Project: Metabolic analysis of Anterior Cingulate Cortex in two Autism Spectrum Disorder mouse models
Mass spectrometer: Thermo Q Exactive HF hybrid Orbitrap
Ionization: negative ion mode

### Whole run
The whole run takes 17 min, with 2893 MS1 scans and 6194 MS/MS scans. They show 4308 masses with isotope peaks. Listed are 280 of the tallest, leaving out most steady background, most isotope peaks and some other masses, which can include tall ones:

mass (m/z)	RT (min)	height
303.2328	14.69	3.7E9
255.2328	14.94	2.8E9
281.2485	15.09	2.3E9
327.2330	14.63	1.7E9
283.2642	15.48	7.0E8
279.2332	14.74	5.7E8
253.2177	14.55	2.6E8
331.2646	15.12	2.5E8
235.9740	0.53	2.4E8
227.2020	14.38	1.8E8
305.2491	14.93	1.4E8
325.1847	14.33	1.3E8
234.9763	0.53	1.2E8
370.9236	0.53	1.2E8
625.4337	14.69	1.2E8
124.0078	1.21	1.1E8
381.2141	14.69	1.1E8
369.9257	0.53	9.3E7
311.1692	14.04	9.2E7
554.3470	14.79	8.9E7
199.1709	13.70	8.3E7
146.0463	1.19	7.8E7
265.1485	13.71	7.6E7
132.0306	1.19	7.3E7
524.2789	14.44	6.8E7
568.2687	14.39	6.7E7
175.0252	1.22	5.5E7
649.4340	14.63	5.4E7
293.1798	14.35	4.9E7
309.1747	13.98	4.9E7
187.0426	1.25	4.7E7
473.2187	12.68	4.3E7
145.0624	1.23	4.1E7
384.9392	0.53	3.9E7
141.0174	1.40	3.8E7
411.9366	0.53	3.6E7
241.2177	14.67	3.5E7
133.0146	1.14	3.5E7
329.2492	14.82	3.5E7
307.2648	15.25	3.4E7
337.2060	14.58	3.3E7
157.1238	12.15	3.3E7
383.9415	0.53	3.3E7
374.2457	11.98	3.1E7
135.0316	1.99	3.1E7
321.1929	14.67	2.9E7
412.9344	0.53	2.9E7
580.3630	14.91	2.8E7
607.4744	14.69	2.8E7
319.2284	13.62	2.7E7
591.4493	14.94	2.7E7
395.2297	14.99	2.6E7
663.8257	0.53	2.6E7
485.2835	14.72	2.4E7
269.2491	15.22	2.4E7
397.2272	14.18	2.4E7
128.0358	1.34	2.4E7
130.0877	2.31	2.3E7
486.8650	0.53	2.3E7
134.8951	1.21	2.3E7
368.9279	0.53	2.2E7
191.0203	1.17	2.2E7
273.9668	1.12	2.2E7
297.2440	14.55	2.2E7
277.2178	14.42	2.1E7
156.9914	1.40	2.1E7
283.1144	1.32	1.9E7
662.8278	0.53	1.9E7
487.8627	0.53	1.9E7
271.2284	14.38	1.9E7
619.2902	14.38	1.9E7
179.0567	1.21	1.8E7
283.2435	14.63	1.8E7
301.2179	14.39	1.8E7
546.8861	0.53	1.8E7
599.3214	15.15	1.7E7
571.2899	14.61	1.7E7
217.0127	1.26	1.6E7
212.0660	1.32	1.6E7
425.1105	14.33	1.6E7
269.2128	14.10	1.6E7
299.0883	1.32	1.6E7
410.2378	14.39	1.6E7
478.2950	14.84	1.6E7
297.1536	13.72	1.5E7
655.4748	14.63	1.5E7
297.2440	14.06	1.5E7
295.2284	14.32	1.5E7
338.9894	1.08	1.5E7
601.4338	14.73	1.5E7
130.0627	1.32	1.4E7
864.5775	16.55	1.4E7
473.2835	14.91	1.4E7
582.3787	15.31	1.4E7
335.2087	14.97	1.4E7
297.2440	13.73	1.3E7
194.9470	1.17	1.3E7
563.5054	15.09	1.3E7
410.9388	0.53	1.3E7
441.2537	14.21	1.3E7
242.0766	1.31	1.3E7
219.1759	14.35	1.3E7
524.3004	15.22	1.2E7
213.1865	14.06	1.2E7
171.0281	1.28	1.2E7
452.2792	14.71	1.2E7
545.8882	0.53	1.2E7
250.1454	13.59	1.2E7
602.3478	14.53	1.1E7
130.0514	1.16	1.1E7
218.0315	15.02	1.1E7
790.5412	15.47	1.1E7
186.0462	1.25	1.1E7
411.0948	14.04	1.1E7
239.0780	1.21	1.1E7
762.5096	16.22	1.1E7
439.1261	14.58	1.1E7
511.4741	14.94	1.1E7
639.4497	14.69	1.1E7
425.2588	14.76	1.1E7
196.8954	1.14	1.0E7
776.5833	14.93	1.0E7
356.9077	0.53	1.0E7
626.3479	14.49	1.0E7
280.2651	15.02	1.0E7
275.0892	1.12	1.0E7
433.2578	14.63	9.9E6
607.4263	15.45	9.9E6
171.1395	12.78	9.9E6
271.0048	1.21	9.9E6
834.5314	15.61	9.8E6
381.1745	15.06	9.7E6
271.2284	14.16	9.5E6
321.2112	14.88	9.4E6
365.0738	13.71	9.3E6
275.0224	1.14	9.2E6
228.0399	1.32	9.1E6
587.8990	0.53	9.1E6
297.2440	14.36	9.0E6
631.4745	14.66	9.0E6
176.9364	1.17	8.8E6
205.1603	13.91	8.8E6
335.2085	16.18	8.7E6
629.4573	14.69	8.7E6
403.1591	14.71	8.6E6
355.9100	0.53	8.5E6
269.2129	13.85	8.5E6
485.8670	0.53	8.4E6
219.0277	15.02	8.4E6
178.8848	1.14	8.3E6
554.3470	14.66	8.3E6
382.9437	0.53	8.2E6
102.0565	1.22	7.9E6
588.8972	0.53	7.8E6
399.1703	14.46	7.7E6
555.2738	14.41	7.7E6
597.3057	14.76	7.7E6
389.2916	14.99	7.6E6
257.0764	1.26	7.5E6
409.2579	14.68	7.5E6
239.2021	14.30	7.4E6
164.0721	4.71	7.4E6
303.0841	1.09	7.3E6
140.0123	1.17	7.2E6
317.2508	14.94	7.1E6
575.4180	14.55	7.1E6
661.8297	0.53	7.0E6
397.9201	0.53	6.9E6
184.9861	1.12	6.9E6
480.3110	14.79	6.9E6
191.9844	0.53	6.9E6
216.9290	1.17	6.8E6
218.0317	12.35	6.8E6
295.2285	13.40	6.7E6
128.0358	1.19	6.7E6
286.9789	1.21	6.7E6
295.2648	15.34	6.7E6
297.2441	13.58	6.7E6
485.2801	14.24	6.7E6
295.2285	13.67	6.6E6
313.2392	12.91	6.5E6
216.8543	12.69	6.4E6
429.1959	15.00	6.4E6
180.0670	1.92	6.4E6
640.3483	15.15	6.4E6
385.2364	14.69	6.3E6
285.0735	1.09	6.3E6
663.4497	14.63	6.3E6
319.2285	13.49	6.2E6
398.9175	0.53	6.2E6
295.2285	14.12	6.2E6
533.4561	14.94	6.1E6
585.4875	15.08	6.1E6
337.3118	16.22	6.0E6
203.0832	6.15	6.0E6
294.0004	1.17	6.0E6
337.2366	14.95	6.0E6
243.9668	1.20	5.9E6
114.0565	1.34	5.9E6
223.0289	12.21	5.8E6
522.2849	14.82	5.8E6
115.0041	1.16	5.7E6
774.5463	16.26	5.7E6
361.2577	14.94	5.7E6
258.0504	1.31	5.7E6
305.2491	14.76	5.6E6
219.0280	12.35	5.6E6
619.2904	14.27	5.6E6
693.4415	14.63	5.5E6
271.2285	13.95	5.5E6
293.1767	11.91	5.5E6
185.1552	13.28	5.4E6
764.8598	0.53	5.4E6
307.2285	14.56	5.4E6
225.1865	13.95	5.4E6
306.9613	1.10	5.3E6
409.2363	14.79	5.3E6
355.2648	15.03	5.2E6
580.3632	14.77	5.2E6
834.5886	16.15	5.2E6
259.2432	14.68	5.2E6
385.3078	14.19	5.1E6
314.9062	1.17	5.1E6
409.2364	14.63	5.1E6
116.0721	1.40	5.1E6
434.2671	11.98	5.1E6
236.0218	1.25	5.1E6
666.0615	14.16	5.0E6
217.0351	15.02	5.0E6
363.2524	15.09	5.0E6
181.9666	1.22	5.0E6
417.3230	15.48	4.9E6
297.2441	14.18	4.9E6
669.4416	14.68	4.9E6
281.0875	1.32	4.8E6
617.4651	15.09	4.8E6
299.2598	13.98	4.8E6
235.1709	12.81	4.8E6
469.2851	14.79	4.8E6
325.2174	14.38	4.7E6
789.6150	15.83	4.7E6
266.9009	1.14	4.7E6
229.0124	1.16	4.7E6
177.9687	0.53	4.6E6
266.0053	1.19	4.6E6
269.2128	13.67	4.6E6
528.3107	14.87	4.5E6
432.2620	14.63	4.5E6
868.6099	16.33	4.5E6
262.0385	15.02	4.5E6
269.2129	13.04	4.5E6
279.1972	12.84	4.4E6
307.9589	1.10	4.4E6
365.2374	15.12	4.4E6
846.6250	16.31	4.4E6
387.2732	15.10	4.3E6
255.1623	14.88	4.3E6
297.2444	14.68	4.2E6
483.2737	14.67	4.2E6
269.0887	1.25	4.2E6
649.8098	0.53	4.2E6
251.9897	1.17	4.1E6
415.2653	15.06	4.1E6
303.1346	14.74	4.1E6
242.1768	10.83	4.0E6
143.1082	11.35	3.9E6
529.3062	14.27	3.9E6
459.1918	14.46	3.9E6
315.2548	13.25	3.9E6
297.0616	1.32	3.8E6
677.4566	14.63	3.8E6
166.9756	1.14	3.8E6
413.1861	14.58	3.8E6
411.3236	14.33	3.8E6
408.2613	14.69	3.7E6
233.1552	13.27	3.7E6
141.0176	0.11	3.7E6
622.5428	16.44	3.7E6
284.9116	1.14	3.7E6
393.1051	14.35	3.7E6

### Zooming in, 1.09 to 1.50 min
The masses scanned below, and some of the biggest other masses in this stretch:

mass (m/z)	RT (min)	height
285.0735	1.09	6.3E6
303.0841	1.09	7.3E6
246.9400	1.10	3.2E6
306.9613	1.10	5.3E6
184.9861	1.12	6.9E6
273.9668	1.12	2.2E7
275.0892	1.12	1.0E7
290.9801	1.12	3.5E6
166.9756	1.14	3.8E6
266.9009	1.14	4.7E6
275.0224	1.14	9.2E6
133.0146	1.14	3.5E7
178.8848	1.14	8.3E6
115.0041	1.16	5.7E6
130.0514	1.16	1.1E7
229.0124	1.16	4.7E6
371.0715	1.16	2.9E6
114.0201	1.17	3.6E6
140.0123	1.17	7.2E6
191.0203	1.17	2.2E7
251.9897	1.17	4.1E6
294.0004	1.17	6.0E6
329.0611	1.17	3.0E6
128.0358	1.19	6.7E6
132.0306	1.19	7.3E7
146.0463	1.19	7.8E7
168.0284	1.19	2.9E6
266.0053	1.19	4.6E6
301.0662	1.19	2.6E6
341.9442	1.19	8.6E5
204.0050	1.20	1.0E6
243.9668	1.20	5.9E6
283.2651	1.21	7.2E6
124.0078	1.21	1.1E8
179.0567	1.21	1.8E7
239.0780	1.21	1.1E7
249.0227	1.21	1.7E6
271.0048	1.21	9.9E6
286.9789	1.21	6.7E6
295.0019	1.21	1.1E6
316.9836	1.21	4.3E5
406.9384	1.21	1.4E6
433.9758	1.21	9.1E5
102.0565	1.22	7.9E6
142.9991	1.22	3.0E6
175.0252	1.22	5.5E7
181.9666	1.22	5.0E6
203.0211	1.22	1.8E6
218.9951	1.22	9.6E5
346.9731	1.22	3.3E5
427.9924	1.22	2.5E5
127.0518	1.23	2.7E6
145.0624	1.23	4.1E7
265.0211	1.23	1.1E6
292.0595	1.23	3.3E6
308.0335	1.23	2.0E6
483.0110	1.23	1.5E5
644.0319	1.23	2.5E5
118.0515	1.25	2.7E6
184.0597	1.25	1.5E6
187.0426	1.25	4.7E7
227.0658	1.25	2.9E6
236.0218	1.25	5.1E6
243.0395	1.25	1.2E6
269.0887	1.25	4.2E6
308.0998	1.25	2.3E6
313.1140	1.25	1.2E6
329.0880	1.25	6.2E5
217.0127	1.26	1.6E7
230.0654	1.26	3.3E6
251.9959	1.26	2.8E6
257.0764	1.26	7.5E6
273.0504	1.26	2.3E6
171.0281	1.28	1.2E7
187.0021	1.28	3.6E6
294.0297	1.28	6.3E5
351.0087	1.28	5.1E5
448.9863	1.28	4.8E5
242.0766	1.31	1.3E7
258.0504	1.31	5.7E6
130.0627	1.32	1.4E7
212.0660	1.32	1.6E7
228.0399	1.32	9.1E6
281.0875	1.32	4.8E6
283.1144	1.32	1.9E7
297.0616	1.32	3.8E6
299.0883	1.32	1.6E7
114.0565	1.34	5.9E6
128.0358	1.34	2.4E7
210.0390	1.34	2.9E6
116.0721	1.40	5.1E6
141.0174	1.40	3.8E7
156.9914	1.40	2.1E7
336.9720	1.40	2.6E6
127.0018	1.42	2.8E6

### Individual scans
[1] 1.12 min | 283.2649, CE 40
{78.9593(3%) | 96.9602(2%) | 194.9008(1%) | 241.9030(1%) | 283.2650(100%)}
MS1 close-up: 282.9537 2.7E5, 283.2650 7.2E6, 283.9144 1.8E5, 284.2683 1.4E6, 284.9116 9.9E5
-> Composition C18H35O2-; not identified further.

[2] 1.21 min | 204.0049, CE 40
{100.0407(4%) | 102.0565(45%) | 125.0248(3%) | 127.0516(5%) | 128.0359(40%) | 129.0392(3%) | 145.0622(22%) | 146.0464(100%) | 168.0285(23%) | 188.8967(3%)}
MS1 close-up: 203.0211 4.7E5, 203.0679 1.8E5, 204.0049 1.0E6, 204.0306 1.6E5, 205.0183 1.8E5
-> Losses from the precursor: HCl to 168.0285.

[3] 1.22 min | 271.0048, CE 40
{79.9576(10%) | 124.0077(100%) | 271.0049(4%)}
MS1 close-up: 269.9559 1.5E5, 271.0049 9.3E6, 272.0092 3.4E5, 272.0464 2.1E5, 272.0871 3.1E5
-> Composition C4H12N2NaO6S2-; not identified further. Another ion of the same compound would help confirm this. Estimated probability 0.91.
Peak assignments:
- m/z 124.0077 C2H6NO3S- (C2H6NNaO3S lost)
- m/z 271.0049 C4H12N2NaO6S2- (precursor)

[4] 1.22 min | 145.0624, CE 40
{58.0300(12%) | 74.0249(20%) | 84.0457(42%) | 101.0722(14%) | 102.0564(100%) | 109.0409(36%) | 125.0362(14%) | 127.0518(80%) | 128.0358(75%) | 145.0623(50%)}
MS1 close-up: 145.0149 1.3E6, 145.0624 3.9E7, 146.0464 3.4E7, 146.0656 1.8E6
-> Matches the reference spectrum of Glutamine. Formula C5H10N2O3, ion [M-H]-, structure NC(=O)CCC(N)C(=O)O. Class: Carboxylic acids and derivatives.
Peak assignments:
- m/z 58.0300 C2H4NO- (C3H5NO2 lost)
- m/z 74.0249 C2H4NO2- glycinate
- m/z 84.0457 C4H6NO- (CH3NO2 lost)
- m/z 101.0722 C4H9N2O- (CO2 lost)
- m/z 102.0564 C4H8NO2- (HNCO lost)
- m/z 109.0409 C5H5N2O- (2 H2O lost)
- m/z 127.0518 C5H7N2O2- (H2O lost)
- m/z 128.0358 C5H6NO3- (NH3 lost)
- m/z 145.0623 C5H9N2O3- (precursor)

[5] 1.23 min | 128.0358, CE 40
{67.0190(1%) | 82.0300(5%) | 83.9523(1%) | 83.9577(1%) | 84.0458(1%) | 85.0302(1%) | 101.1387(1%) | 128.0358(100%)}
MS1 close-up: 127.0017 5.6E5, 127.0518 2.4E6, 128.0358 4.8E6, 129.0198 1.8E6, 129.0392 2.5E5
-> Composition C5H6NO3-; not identified further. Estimated probability 1.00.
Peak assignments:
- m/z 67.0190 C4H3O- (CH3NO2 lost)
- m/z 82.0300 C4H4NO- (CH2O2 lost)
- m/z 84.0458 C4H6NO- (CO2 lost)
- m/z 85.0302 C4H5O2- (HNCO lost)
- m/z 128.0358 C5H6NO3- (precursor)

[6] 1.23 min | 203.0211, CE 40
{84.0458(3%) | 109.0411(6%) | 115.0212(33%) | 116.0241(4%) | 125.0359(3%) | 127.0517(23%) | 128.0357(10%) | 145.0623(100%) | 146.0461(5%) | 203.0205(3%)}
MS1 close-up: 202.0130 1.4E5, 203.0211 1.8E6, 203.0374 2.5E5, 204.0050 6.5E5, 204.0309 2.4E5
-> Not annotated.

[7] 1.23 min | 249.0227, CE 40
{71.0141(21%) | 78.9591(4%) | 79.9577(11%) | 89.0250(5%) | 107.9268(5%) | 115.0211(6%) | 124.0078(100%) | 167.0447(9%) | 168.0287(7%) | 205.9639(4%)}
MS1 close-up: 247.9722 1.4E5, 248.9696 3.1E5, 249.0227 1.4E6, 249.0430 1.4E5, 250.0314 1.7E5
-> Composition C4H13N2O6S2-; not identified further. Estimated probability 0.92.
Peak assignments:
- m/z 71.0141 C3H3O2-
- m/z 89.0250 C3H5O3-
- m/z 124.0078 C2H6NO3S- (C2H7NO3S lost)

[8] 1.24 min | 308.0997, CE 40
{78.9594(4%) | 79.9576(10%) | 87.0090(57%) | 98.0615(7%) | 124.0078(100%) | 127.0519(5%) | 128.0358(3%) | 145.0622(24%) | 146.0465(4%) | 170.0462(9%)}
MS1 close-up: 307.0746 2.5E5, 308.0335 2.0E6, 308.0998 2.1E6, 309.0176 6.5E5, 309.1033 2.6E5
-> Composition C11H18NO9-; not identified further. Some main peaks are unassigned, so the spectrum may be mixed. The spectrum may be mixed.

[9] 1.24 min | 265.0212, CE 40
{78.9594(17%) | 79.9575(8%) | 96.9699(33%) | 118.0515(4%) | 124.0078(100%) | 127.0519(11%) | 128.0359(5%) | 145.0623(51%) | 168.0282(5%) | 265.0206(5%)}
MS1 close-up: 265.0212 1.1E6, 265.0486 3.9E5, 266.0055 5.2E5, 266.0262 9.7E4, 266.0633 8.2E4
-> No confident match or formula.

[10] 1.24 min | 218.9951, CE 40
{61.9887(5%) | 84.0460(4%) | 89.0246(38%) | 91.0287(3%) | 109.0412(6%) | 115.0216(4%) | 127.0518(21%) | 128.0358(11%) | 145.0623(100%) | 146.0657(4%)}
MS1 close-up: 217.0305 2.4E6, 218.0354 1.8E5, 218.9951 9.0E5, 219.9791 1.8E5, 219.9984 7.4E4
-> No confident match or formula.

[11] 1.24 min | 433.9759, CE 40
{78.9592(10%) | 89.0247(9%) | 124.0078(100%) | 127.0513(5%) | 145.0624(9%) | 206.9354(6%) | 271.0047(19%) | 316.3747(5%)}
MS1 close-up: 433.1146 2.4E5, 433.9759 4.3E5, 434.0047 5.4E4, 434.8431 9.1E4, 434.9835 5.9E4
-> Unknown.

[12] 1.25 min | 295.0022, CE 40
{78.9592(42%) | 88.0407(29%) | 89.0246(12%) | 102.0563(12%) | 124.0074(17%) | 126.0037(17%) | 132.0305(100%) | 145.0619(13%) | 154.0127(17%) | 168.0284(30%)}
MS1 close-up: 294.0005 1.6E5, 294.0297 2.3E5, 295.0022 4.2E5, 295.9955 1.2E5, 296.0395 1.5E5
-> Unassigned.

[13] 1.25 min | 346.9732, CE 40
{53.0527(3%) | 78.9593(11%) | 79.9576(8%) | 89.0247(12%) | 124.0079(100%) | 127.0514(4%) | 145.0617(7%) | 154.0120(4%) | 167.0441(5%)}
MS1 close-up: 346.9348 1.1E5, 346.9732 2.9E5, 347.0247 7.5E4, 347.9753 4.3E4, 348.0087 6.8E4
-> Candidate ion formulas, none certain: C11H5ClFN2O8- 0.18.

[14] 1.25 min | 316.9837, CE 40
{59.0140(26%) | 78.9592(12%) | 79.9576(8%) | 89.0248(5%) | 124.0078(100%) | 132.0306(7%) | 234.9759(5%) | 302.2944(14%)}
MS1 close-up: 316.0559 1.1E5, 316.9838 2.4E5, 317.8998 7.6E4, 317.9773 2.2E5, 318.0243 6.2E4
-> Candidate ion formulas, none certain: C11H10ClN2O3S2- 0.19.

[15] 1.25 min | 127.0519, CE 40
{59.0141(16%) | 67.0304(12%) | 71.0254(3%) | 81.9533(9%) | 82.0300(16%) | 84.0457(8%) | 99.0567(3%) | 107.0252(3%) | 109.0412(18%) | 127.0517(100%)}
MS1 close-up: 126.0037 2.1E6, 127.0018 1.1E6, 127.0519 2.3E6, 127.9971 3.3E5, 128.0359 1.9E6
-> Comes out with scan 4, and together they fit one molecule, C5H10N2O3, as [M-H]- there and [M-H-H2O]- here. That would make the ion C5H7N2O2-.
Peak assignments:
- m/z 59.0141 C2H3O2- (C3H4N2 lost)
- m/z 67.0304 C3H3N2- (C2H4O2 lost)
- m/z 71.0254 C2H3N2O- (C3H4O lost)
- m/z 82.0300 C4H4NO- (CH3NO lost)
- m/z 84.0457 C4H6NO- (HNCO lost)
- m/z 99.0567 C4H7N2O- (CO lost)
- m/z 109.0412 C5H5N2O- (H2O lost)
- m/z 127.0517 C5H7N2O2- (precursor)

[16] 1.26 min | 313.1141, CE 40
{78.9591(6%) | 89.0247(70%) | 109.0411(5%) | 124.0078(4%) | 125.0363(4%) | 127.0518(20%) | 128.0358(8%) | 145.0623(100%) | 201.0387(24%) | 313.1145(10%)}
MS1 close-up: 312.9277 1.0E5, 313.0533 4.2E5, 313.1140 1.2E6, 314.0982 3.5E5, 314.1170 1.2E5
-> Appears at about the same time as scan 4, and the two masses fit one molecule, C5H10N2O3, as [M-H]- there and [2M+Na-2H]- here. From this scan alone: No annotation.

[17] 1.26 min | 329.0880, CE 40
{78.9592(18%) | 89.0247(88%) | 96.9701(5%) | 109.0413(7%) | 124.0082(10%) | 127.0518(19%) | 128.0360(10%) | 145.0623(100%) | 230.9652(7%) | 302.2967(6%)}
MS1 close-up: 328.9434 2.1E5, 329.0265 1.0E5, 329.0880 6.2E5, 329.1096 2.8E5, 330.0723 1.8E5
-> Candidate ion formulas, none certain: C8H18N4O8P- 0.10. The spectrum may be mixed.

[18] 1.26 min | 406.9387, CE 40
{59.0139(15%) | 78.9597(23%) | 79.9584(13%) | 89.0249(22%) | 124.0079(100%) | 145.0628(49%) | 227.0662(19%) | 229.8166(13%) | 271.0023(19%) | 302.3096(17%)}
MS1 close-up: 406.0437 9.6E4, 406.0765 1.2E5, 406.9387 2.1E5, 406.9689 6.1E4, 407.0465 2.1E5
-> No annotation. The spectrum may be mixed.

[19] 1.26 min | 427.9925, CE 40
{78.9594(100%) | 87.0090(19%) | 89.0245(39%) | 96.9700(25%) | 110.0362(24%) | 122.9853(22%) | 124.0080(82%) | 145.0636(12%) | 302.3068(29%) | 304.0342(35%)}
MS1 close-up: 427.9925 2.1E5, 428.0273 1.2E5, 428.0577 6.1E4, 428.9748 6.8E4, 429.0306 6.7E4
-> No annotation.

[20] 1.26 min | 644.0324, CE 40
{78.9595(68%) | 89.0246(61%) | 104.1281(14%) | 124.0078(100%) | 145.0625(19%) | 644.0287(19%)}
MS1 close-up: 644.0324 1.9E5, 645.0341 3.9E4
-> No confident match or formula.

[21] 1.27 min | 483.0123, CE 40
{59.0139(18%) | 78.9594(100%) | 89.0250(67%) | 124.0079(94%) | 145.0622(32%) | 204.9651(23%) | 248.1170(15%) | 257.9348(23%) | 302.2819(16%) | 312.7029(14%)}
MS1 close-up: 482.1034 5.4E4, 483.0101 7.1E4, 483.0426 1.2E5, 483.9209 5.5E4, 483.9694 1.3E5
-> Not annotated. The spectrum may be mixed.

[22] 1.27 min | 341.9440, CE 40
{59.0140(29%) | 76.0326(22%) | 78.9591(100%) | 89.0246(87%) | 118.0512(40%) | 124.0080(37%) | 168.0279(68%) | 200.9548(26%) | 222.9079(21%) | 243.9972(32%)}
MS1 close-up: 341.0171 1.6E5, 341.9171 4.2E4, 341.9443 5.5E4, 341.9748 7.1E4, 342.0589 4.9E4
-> Unassigned. The spectrum may be mixed.

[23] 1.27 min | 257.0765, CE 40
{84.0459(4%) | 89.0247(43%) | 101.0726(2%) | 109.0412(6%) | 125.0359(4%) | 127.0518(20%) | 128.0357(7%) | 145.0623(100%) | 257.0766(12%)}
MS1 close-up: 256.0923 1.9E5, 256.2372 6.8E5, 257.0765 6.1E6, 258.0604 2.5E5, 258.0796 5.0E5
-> Unknown.

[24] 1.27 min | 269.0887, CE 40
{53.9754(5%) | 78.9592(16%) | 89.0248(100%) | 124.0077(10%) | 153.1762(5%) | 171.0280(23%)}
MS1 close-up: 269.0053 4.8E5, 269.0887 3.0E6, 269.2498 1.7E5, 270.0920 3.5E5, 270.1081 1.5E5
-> Best ion formula, uncertain: C9H17O9-. Estimated probability 0.76.
Peak assignments:
- m/z 89.0248 C3H5O3- (C6H12O6 lost)

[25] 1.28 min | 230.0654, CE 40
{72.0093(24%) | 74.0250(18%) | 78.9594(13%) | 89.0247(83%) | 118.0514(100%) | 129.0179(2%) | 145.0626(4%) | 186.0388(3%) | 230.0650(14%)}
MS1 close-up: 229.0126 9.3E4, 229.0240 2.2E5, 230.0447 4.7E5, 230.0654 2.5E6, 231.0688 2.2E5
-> Best ion formula, uncertain: C7H11F3NO4-. Another ion of the same compound would help confirm this. Estimated probability 0.69.
Peak assignments:
- m/z 72.0093 C2H2NO2- (C5H9F3O2 lost)
- m/z 74.0250 C2H4NO2- (C5H7F3O2 lost)
- m/z 89.0247 C3H5O3- (C4H6F3NO lost)
- m/z 118.0514 C4H8NO3- (C3H3F3O lost)
- m/z 230.0650 C7H11F3NO4- (precursor)

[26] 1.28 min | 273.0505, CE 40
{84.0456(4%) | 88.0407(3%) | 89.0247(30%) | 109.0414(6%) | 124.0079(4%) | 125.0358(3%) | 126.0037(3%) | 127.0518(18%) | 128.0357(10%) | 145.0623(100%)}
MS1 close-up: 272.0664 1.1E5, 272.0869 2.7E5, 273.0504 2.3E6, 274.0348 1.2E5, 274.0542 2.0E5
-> Candidate ion formulas, none certain: C6H14N2O8P- 0.28.

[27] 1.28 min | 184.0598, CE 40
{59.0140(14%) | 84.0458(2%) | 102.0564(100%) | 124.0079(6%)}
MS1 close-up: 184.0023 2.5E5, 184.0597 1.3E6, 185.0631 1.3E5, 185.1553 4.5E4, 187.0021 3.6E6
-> No confident match or formula.

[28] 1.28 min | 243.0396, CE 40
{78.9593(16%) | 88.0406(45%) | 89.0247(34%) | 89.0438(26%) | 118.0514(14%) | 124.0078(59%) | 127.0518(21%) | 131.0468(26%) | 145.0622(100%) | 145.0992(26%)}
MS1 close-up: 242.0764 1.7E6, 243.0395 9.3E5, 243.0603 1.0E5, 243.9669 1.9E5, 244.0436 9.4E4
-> Losses from the precursor: H3PO4 to 145.0622.

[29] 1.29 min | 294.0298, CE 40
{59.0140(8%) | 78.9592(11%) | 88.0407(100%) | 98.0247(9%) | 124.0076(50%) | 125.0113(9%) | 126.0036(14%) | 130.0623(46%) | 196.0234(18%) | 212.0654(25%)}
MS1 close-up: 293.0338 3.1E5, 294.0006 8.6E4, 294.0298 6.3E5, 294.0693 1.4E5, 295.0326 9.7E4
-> Not annotated.

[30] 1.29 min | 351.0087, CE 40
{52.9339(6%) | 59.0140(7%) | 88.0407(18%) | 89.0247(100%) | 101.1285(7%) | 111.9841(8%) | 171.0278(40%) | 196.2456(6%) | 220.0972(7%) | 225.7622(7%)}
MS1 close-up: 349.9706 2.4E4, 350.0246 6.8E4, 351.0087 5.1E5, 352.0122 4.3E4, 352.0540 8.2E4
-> No annotation.

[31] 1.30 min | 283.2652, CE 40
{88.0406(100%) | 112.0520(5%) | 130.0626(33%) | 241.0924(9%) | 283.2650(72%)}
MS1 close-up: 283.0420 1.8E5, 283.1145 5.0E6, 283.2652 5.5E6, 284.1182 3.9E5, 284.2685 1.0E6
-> Composition C18H35O2-; not identified further. Some main peaks are unassigned, so the spectrum may be mixed.

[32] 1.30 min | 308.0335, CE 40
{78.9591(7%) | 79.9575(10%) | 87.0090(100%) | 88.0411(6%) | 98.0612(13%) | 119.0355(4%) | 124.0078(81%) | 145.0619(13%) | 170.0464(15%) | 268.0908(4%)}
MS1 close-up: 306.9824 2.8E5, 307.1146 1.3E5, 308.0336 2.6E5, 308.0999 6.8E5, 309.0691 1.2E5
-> Unassigned. The spectrum may be mixed.

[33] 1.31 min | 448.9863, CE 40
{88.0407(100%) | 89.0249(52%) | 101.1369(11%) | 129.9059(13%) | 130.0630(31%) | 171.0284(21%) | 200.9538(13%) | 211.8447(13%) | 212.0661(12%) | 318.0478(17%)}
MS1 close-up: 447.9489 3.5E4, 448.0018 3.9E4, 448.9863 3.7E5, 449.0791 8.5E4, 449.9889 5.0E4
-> Unassigned.

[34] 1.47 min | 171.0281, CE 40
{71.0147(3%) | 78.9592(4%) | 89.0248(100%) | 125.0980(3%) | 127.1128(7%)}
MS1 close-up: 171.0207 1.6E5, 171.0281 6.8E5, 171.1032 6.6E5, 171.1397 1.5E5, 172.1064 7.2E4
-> No confident match or formula. The spectrum may be mixed.

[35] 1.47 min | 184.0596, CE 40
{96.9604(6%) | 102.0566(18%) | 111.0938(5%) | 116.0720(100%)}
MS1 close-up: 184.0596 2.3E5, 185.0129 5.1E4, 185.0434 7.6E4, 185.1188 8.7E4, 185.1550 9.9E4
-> Best ion formula, uncertain: C6H11NNaO4-. Another ion of the same compound would help confirm this. Estimated probability 0.81.
Peak assignments:
- m/z 102.0566 C4H8NO2- (C2H3NaO2 lost)
- m/z 116.0720 C5H10NO2- (CHNaO2 lost)

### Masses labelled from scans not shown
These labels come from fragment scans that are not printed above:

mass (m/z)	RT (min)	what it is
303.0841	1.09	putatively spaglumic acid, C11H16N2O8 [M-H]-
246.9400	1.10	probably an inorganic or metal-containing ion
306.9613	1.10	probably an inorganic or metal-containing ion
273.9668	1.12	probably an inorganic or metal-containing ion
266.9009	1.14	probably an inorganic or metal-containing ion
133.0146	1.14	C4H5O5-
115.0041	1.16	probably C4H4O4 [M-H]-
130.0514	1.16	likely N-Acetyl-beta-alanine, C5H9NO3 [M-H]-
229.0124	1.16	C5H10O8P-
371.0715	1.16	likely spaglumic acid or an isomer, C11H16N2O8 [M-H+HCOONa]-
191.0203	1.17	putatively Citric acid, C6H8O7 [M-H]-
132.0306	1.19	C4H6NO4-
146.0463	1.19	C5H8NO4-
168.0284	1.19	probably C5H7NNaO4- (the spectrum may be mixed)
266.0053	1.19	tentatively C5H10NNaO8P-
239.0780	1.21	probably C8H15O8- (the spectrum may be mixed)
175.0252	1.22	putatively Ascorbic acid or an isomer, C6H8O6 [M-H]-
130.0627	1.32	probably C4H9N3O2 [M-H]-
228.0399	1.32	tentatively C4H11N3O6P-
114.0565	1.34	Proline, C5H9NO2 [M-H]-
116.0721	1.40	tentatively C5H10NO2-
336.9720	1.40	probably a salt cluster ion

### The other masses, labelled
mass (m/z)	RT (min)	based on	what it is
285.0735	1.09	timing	probably [M-H-H2O]- of the molecule that gives 303.0841 (putatively spaglumic acid)
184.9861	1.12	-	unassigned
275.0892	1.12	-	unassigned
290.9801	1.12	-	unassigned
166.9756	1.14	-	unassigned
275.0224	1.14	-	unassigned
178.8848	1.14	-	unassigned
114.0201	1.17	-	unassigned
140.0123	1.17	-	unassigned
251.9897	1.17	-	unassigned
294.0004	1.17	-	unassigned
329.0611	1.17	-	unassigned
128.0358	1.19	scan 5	C5H6NO3-
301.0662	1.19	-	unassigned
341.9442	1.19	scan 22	unassigned
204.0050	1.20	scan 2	unassigned
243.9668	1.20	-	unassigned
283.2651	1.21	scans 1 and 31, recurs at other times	probably C18H35O2- (perhaps background, or a peak's tail)
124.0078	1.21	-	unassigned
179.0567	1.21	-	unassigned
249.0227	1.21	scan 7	C4H13N2O6S2-
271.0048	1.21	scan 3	probably C4H12N2NaO6S2-
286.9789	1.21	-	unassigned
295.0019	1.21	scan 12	unassigned
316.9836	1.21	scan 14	unassigned
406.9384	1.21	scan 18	unassigned
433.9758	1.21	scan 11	unassigned
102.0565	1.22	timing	probably an in-source fragment of the molecule that gives 145.0624 (putatively Glutamine)
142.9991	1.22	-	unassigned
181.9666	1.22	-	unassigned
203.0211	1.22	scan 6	unassigned
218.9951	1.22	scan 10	unassigned
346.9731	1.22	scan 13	unassigned
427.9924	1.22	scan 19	unassigned
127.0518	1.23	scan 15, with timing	probably [M-H-H2O]- of the molecule that gives 145.0624 (putatively Glutamine)
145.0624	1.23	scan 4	putatively Glutamine, C5H10N2O3 [M-H]-
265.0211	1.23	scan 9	unassigned
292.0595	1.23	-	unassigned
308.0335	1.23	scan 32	unassigned
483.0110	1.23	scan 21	unassigned
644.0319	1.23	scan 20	unassigned
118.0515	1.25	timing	probably an in-source fragment of the molecule that gives 230.0654 (tentatively C7H11F3NO4-)
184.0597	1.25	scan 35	tentatively C6H11NNaO4-
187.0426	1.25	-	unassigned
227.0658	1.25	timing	probably [M-H+CH3COONa]- of the molecule that gives 145.0624 (putatively Glutamine)
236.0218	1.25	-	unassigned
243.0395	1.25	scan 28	unassigned
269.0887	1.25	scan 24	tentatively C9H17O9-
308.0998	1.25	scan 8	probably C11H18NO9- (the spectrum may be mixed)
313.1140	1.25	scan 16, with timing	probably [2M+Na-2H]- of the molecule that gives 145.0624 (putatively Glutamine)
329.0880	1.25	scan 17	unassigned
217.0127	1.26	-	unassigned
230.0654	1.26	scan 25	tentatively C7H11F3NO4-
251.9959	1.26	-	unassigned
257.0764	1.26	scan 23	unassigned
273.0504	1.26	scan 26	unassigned
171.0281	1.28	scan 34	unassigned
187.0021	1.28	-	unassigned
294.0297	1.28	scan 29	unassigned
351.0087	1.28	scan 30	unassigned
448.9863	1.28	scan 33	unassigned
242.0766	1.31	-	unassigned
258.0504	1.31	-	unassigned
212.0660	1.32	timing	probably [M-H+CH3COONa]- of the molecule that gives 130.0627 (C4H9N3O2)
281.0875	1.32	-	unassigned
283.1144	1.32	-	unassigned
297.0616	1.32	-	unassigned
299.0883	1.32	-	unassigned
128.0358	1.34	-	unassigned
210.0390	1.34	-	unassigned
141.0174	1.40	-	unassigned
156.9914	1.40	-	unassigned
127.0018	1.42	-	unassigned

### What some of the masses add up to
- At 1.09 min, 2 masses probably come from one molecule, putatively spaglumic acid (C11H16N2O8): 303.0841 [M-H]- and 285.0735 [M-H-H2O]-.
- At 1.23 min, 5 masses probably come from one molecule, putatively Glutamine (C5H10N2O3): 145.0624 [M-H]-, 227.0658 [M-H+CH3COONa]-, 127.0518 [M-H-H2O]-, 313.1140 [2M+Na-2H]- and 102.0565 fragment.
- At 1.32 min, 2 masses probably come from one molecule, C4H9N3O2: 130.0627 [M-H]- and 212.0660 [M-H+CH3COONa]-.